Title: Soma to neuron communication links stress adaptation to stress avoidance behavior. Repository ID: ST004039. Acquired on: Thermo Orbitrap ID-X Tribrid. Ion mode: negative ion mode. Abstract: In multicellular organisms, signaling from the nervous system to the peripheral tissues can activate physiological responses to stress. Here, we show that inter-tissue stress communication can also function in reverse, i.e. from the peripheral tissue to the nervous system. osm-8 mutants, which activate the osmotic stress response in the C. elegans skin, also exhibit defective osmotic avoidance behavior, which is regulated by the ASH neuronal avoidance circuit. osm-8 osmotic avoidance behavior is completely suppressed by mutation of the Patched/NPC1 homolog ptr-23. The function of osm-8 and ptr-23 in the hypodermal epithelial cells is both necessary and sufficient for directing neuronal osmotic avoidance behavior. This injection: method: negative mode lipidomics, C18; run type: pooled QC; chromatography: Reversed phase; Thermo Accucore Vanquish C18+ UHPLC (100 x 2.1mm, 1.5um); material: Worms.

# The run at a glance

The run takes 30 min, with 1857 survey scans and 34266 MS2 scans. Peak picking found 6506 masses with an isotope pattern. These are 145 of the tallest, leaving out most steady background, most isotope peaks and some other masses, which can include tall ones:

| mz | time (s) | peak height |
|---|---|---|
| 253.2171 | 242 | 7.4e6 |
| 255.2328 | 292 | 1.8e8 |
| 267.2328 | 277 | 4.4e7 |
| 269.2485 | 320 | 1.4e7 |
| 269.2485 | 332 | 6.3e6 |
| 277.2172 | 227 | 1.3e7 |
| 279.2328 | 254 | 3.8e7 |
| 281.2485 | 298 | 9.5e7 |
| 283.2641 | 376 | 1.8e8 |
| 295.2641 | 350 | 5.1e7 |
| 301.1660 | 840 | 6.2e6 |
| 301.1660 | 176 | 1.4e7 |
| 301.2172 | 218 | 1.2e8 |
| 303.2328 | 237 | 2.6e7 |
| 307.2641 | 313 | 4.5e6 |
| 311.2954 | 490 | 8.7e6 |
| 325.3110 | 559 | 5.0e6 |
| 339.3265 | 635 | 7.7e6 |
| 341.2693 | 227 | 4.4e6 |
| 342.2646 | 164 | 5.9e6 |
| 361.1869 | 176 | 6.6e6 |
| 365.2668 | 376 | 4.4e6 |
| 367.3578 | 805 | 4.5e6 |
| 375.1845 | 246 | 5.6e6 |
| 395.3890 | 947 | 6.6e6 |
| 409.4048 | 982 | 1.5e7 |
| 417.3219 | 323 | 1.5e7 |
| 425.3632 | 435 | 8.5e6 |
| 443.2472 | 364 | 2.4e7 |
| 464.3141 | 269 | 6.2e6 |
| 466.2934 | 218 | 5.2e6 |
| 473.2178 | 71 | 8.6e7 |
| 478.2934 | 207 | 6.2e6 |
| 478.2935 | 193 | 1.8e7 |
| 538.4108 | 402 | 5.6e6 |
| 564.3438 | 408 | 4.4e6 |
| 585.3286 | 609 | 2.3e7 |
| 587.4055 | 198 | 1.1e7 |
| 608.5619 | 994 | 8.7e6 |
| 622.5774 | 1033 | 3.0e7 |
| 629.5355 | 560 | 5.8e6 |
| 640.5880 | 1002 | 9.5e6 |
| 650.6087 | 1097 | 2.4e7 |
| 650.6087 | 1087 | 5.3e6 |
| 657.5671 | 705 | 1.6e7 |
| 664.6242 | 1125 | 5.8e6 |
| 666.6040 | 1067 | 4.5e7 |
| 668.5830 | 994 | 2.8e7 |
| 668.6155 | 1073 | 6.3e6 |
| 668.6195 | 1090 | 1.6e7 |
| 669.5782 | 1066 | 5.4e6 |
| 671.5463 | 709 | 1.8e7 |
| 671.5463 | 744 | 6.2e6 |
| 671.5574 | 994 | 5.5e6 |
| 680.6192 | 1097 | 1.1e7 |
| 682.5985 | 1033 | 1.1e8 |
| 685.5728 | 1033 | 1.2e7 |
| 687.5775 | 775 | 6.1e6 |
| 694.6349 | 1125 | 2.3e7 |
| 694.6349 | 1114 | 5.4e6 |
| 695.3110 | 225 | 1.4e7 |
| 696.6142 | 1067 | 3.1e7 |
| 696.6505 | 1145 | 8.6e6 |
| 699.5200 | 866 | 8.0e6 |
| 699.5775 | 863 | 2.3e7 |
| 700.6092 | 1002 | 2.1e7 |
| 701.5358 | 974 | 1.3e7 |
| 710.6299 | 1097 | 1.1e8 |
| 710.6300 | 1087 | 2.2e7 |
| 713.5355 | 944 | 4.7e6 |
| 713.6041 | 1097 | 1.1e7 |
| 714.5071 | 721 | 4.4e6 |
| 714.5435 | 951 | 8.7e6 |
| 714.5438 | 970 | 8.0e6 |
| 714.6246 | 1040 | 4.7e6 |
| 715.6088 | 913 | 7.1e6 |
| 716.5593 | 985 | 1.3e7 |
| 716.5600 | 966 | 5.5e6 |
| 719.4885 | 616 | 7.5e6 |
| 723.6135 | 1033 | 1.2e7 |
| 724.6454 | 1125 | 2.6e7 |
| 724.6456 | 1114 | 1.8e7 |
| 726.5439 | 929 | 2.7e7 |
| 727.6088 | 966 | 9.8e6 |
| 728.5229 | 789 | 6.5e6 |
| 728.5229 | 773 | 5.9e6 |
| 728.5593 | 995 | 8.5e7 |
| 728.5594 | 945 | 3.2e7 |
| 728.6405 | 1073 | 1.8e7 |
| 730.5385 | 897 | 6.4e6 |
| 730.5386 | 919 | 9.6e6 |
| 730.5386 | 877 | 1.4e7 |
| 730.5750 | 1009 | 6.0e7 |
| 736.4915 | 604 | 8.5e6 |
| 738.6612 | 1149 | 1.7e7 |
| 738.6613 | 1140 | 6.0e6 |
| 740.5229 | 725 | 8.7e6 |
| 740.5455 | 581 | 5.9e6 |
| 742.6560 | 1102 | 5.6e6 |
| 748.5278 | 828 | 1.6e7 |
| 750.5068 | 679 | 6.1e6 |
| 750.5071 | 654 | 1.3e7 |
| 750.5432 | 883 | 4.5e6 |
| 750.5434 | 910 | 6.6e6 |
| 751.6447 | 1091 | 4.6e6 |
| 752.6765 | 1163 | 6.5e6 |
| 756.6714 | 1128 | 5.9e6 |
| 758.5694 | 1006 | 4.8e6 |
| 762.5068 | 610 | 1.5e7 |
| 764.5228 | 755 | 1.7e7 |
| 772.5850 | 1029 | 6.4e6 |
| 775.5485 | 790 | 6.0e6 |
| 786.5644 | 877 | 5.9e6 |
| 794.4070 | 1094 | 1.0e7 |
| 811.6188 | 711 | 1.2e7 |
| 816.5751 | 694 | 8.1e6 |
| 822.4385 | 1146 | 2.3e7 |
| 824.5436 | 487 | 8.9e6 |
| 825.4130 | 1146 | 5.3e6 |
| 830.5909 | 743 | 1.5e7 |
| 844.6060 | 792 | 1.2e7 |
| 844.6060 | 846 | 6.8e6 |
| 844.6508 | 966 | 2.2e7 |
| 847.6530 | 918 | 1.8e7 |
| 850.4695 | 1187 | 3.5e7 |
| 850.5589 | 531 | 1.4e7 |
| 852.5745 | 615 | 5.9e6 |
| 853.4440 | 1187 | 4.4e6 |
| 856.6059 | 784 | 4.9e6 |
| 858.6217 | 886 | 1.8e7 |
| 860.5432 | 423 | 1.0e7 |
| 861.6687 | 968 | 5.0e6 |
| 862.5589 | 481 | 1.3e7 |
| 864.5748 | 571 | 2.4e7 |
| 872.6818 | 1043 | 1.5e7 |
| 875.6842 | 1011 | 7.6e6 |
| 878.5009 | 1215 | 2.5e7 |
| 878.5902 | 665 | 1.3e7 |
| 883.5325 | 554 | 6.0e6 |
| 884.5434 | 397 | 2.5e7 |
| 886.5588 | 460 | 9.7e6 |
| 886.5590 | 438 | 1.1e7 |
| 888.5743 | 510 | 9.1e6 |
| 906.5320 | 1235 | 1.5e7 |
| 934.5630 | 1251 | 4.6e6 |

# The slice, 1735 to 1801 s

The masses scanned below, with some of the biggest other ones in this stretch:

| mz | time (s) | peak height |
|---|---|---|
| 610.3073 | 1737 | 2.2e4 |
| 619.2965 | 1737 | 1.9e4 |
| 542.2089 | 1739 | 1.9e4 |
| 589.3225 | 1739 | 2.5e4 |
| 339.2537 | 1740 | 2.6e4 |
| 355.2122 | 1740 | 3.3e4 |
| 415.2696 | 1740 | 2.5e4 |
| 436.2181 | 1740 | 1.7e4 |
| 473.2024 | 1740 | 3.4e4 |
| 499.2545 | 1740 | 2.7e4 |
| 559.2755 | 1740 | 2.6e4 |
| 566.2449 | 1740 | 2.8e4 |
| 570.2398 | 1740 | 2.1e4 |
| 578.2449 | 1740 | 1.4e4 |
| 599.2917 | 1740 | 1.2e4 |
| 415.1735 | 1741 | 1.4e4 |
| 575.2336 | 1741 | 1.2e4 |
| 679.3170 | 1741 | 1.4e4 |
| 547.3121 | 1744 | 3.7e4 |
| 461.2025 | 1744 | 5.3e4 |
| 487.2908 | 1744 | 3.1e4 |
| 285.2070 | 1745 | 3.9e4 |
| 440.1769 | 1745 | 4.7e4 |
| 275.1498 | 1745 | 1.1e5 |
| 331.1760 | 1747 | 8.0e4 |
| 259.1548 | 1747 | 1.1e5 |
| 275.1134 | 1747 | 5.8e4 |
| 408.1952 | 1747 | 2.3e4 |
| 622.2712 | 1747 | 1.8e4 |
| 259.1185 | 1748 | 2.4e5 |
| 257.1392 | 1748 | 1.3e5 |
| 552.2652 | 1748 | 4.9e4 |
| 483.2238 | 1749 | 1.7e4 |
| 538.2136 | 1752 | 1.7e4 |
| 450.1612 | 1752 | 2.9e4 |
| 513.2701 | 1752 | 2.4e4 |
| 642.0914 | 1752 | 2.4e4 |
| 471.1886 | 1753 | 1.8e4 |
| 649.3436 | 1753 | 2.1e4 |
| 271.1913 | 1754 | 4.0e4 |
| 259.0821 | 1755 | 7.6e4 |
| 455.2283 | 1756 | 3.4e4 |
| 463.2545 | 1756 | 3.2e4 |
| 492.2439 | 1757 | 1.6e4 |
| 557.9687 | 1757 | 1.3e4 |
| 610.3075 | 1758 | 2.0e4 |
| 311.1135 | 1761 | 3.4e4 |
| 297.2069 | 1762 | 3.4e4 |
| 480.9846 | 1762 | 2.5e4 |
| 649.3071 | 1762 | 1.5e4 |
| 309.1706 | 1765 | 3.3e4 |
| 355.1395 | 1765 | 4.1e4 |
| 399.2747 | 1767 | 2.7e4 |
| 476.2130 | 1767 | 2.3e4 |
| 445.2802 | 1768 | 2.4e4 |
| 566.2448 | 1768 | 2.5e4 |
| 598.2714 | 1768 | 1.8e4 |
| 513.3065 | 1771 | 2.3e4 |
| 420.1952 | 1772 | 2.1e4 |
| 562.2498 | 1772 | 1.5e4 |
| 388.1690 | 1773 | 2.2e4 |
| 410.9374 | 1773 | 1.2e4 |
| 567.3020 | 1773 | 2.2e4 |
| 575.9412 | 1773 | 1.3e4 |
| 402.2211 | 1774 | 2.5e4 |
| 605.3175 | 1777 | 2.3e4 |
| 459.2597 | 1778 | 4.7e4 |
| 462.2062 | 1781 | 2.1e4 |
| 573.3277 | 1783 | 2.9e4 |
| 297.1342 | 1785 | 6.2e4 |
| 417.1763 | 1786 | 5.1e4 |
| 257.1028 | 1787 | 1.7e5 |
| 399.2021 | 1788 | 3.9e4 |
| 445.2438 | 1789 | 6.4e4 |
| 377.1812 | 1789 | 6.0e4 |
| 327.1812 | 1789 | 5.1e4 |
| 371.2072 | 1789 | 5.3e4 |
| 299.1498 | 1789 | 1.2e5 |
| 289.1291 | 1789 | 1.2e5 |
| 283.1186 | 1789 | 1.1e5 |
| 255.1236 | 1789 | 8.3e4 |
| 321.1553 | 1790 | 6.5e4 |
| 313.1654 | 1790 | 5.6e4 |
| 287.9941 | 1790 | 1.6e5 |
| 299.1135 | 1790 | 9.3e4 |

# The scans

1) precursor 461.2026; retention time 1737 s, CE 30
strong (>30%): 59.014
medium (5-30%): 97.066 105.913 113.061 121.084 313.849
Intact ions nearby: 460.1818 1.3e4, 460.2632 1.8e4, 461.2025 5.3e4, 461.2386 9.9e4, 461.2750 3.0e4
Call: Composition C21H33O11-; not identified further.
Peak formulas, by exact mass: 113.061 C6H9O2-; 97.066 C6H9O-; 59.014 C2H3O2-

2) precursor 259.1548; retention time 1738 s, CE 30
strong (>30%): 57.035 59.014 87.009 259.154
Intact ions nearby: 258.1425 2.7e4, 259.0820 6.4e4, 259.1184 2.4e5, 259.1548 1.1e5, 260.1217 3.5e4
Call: Composition C13H23O5-; not identified further.
Peak formulas, by exact mass: 259.154 C13H23O5- precursor; 87.009 C3H3O3-; 59.014 C2H3O2-; 57.035 C3H5O-

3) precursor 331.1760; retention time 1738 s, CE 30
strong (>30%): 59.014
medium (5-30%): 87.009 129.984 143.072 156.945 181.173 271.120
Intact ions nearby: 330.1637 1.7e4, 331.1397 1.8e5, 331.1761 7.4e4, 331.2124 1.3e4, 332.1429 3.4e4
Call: Composition C16H27O7-; not identified further.
Peak formulas, by exact mass: 143.072 C7H11O3-; 87.009 C3H3O3-; 59.014 C2H3O2-

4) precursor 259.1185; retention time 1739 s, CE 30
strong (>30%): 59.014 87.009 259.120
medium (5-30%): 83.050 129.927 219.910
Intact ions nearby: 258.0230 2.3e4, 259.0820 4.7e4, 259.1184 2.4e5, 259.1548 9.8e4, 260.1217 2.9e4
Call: Composition C12H19O6-; not identified further.
Peak formulas, by exact mass: 259.120 C12H19O6- precursor; 87.009 C3H3O3-; 83.050 C5H7O-; 59.014 C2H3O2-
Chance of each structure for C12H20O6 [M-H]-: 8-[(2S,4S)-2,4-dihydroxy-3-oxooxolan-2-yl]octanoic acid, O=C(O)CCCCCCCC1(O)OCC(O)C1=O (0.26); CC(C)C1OC(=O)CC(O)C(O)C=CC(O)C1O (in silico) (0.04); not listed (0.70)

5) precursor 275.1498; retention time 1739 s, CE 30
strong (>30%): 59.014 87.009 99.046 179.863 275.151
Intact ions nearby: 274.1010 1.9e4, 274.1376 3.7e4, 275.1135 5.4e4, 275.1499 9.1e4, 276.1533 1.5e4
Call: Composition C13H23O6-; not identified further.
Peak formulas, by exact mass: 275.151 C13H23O6- precursor; 99.046 C5H7O2-; 87.009 C3H3O3-; 59.014 C2H3O2-

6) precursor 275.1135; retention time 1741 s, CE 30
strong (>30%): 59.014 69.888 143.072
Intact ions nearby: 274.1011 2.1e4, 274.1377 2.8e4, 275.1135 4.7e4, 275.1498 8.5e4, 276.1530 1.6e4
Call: Composition C12H19O7-; not identified further.
Peak formulas, by exact mass: 143.072 C7H11O3-; 59.014 C2H3O2-

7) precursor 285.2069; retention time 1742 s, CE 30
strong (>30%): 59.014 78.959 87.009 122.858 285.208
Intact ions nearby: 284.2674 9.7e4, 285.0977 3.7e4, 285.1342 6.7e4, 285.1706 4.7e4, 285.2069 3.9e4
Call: Composition C16H29O4-; not identified further.
Peak formulas, by exact mass: 285.208 C16H29O4- precursor; 87.009 C3H3O3-; 59.014 C2H3O2-

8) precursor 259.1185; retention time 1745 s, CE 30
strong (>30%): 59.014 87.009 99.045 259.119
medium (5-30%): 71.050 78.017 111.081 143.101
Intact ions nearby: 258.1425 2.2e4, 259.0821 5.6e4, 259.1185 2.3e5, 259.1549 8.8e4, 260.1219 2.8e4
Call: Composition C12H19O6-; not identified further.
Peak formulas, by exact mass: 259.119 C12H19O6- precursor; 111.081 C7H11O-; 99.045 C5H7O2-; 87.009 C3H3O3-; 71.050 C4H7O-; 59.014 C2H3O2-

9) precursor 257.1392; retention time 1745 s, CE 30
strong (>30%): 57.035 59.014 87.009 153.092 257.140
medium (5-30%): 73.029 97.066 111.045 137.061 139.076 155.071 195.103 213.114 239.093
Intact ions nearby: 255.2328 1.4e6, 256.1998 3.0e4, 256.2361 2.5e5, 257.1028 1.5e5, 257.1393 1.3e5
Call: Composition C13H21O5-; not identified further.
Peak formulas, by exact mass: 257.140 C13H21O5- precursor; 213.114 C11H17O4- (C2H4O lost); 195.103 C11H15O3- (C2H6O2 lost); 155.071 C8H11O3-; 153.092 C9H13O2-; 139.076 C8H11O2-; 137.061 C8H9O2-; 111.045 C6H7O2-; 97.066 C6H9O-; 87.009 C3H3O3-; 73.029 C3H5O2-; 59.014 C2H3O2-; 57.035 C3H5O-

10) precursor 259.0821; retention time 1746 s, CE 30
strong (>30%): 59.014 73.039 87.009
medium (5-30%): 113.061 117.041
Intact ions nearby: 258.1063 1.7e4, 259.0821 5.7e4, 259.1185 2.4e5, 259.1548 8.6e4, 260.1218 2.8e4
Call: Composition C11H15O7-; not identified further.
Peak formulas, by exact mass: 113.061 C6H9O2-; 87.009 C3H3O3-; 59.014 C2H3O2-
Chance of each structure for C11H16O7 [M-H]-: CC(=O)C1(O)OC(C)C(O)(C(C)=O)C1(O)C(C)=O (0.09); CC(=O)OC1C(C)OC(O)(C(C)=O)C1(O)C(C)=O (0.07); CC(=O)OC1C(C)OC(O)(C(C)=O)C1OC(C)=O (0.04); not listed (0.80)

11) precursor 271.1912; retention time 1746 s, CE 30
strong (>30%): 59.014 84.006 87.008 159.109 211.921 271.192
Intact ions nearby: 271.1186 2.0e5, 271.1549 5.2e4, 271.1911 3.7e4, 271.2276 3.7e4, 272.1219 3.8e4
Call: Composition C15H27O4-; not identified further.
Peak formulas, by exact mass: 271.192 C15H27O4- precursor; 87.008 C3H3O3-; 59.014 C2H3O2-

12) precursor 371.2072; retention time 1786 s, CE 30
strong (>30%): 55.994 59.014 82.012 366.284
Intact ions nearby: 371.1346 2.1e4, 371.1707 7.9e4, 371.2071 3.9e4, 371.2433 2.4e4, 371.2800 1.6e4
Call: Ion formula probably C19H31O7-. Much of the strong signal is not assigned to this ion. The spectrum may be mixed.

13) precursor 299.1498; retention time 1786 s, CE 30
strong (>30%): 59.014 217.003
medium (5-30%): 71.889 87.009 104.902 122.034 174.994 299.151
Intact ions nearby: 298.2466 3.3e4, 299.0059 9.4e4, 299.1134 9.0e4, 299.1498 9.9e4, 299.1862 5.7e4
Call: Ion formula probably C15H23O6-. This ion alone may not settle the call. Much of the strong signal is not assigned to this ion. The spectrum may be mixed.

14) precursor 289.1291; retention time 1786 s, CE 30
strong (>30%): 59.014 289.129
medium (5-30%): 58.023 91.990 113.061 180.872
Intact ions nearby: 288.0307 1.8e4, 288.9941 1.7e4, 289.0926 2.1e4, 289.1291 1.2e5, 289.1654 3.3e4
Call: Ion formula probably C13H21O7-.
Peak formulas, by exact mass: 289.129 C13H21O7- precursor; 113.061 C6H9O2-; 59.014 C2H3O2-

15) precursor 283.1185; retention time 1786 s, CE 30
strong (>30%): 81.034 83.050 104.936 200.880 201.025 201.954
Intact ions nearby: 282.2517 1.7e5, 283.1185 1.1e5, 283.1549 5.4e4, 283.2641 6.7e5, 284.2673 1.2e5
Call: Ion formula probably C14H19O6-. This scan alone may not settle the call. The spectrum may be mixed.

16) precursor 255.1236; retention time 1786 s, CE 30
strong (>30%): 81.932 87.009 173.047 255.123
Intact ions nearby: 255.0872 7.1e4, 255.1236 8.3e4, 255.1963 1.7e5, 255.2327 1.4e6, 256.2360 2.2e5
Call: Composition C13H19O5-; not identified further. This scan alone may not settle the call. The spectrum may be mixed.

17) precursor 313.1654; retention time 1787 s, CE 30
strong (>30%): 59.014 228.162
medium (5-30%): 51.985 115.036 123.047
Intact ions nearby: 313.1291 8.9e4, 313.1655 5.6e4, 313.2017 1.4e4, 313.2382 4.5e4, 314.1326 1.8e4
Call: Ion formula probably C16H25O6-. The spectrum may be mixed.

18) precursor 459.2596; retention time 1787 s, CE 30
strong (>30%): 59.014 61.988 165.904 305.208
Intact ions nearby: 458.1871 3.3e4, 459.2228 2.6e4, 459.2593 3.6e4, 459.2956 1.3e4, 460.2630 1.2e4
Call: Ion formula probably C23H39O9-. This scan alone may not settle the call. Much of the strong signal is not assigned to this ion. The spectrum may be mixed.

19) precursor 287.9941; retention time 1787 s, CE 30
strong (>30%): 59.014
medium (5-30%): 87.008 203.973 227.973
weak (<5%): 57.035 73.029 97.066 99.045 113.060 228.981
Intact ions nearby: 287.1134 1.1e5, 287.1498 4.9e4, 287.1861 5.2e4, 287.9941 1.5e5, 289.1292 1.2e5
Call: Neutral losses: C2H4O2 to 227.973. Formula candidates: C6H11NO8PS-, score 0.43. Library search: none.

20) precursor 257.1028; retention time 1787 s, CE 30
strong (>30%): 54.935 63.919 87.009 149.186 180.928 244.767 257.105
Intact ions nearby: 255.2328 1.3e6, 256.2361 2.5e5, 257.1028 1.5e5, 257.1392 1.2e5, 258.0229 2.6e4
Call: Composition C12H17O6-; not identified further. This scan alone may not settle the call. The spectrum may be mixed.

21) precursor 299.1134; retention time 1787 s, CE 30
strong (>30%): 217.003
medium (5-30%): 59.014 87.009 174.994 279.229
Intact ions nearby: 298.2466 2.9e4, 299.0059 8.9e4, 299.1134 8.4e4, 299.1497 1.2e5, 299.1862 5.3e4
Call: Ion formula probably C14H19O7-. This ion alone may not settle the call. Much of the strong signal is not assigned to this ion. The spectrum may be mixed.

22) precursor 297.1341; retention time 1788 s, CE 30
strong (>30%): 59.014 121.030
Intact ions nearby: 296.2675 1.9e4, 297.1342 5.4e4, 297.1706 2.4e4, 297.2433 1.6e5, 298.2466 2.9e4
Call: Ion formula probably C15H21O6-. This scan alone may not settle the call. The spectrum may be mixed.
Peak formulas, by exact mass: 121.030 C7H5O2-; 59.014 C2H3O2-

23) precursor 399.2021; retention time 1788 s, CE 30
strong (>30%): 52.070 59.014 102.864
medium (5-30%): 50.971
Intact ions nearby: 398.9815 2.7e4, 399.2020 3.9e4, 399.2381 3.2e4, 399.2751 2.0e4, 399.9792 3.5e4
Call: Ion formula probably C20H31O8-. Much of the strong signal is not assigned to this ion. The spectrum may be mixed.

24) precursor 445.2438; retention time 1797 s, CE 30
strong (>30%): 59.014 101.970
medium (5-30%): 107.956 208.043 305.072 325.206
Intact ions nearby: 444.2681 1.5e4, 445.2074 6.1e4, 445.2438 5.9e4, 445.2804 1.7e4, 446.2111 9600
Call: Ion formula probably C22H37O9-. This scan alone may not settle the call. Much of the strong signal is not assigned to this ion. The spectrum may be mixed.

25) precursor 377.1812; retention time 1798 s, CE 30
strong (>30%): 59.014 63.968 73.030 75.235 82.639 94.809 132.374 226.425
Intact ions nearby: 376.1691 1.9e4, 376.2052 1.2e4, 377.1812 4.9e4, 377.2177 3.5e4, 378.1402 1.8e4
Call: Ion formula probably C17H29O9-. Much of the strong signal is not assigned to this ion. The spectrum may be mixed.

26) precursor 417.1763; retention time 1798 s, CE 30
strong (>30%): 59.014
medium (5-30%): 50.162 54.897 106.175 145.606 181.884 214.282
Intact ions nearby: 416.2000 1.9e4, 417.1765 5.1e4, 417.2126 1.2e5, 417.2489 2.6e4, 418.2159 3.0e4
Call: Ion formula probably C19H29O10-. The spectrum may be mixed.
Peak formulas, by exact mass: 59.014 C2H3O2-

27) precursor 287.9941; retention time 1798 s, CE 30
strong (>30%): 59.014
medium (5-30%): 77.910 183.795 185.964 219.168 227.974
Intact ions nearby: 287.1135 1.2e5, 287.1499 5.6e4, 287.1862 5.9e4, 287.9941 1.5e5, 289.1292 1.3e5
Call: Neutral losses: C2H4O2 to 227.974. Formula candidates: C8H8N3O5P2-, score 0.29. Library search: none.

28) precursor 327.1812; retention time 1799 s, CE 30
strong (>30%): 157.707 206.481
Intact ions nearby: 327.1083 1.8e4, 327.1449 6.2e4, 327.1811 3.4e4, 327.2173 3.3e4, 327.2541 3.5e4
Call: Ion formula probably C17H27O6-. This scan alone may not settle the call. Much of the strong signal is not assigned to this ion. The spectrum may be mixed.

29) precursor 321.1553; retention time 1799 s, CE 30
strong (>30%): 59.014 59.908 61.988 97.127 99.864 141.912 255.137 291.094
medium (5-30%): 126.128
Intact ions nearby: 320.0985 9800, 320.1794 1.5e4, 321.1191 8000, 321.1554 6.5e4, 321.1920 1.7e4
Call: Ion formula probably C14H25O8-. This scan alone may not settle the call. Much of the strong signal is not assigned to this ion.

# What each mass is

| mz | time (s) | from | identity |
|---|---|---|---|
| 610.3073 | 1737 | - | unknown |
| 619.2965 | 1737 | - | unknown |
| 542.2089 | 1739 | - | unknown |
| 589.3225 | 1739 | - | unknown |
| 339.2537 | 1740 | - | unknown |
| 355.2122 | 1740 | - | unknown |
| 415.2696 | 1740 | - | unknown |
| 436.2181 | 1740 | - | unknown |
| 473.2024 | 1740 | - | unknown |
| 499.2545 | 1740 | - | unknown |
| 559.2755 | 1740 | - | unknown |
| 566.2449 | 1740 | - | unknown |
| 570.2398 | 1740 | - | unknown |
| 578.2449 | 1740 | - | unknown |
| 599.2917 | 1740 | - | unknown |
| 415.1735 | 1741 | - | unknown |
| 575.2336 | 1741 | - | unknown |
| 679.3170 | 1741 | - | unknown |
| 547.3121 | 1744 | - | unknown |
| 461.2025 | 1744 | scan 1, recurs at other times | C21H33O11- (perhaps background, or a peak's tail) |
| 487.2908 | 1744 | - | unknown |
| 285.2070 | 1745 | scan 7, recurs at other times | C16H29O4- (perhaps background, or a peak's tail) |
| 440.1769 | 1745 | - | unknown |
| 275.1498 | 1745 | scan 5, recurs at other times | C13H23O6- (perhaps background, or a peak's tail) |
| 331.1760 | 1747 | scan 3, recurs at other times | C16H27O7- (perhaps background, or a peak's tail) |
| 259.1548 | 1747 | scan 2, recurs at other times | C13H23O5- (perhaps background, or a peak's tail) |
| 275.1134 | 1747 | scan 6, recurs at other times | C12H19O7- (perhaps background, or a peak's tail) |
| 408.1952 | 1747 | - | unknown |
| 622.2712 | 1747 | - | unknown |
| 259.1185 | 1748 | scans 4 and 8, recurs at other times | C12H19O6- (perhaps background, or a peak's tail) |
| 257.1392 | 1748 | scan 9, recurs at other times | C13H21O5- (perhaps background, or a peak's tail) |
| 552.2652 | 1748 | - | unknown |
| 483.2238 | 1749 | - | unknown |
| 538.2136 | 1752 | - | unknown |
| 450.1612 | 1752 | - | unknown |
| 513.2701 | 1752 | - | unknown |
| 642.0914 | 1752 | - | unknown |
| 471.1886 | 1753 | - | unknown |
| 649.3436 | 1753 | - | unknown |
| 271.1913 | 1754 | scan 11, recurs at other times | C15H27O4- (perhaps background, or a peak's tail) |
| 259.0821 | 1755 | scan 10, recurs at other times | C11H15O7- (perhaps background, or a peak's tail) |
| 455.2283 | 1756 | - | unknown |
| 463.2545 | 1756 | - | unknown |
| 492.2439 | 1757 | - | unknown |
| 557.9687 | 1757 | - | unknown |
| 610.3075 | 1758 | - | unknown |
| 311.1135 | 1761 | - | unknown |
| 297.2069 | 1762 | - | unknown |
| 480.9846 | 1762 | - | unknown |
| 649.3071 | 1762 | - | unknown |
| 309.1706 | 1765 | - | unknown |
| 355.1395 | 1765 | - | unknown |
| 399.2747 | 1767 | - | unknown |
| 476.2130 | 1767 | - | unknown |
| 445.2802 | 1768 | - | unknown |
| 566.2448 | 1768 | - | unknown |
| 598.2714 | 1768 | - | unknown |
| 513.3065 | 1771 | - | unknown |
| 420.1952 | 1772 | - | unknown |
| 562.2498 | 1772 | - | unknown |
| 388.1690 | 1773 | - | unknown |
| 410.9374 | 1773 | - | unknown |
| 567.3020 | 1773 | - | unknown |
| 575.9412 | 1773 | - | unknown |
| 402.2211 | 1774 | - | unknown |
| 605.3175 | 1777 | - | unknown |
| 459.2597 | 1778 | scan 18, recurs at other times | tentatively C23H39O9- (the spectrum may be mixed) (perhaps background, or a peak's tail) |
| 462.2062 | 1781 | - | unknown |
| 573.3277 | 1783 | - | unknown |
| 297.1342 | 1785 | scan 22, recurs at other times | tentatively C15H21O6- (the spectrum may be mixed) (perhaps background, or a peak's tail) |
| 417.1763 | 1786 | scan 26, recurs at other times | tentatively C19H29O10- (the spectrum may be mixed) (perhaps background, or a peak's tail) |
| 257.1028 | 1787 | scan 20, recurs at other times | probably C12H17O6- (the spectrum may be mixed) (perhaps background, or a peak's tail) |
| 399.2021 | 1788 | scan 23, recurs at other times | tentatively C20H31O8- (the spectrum may be mixed) (perhaps background, or a peak's tail) |
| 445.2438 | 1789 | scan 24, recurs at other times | tentatively C22H37O9- (the spectrum may be mixed) (perhaps background, or a peak's tail) |
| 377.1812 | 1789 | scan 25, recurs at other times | tentatively C17H29O9- (the spectrum may be mixed) (perhaps background, or a peak's tail) |
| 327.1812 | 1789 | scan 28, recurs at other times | tentatively C17H27O6- (the spectrum may be mixed) (perhaps background, or a peak's tail) |
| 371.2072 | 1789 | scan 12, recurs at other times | tentatively C19H31O7- (the spectrum may be mixed) (perhaps background, or a peak's tail) |
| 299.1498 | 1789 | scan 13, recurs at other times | tentatively C15H23O6- (the spectrum may be mixed) (perhaps background, or a peak's tail) |
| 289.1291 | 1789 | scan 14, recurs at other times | tentatively C13H21O7- (perhaps background, or a peak's tail) |
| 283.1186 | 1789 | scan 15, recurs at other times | tentatively C14H19O6- (the spectrum may be mixed) (perhaps background, or a peak's tail) |
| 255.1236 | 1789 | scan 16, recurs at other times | probably C13H19O5- (the spectrum may be mixed) (perhaps background, or a peak's tail) |
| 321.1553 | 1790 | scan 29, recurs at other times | tentatively C14H25O8- (the spectrum may be mixed) (perhaps background, or a peak's tail) |
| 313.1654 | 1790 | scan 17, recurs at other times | tentatively C16H25O6- (the spectrum may be mixed) (perhaps background, or a peak's tail) |
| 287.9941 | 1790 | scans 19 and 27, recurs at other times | unknown (perhaps background, or a peak's tail) |
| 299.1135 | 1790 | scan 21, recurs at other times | tentatively C14H19O7- (the spectrum may be mixed) (perhaps background, or a peak's tail) |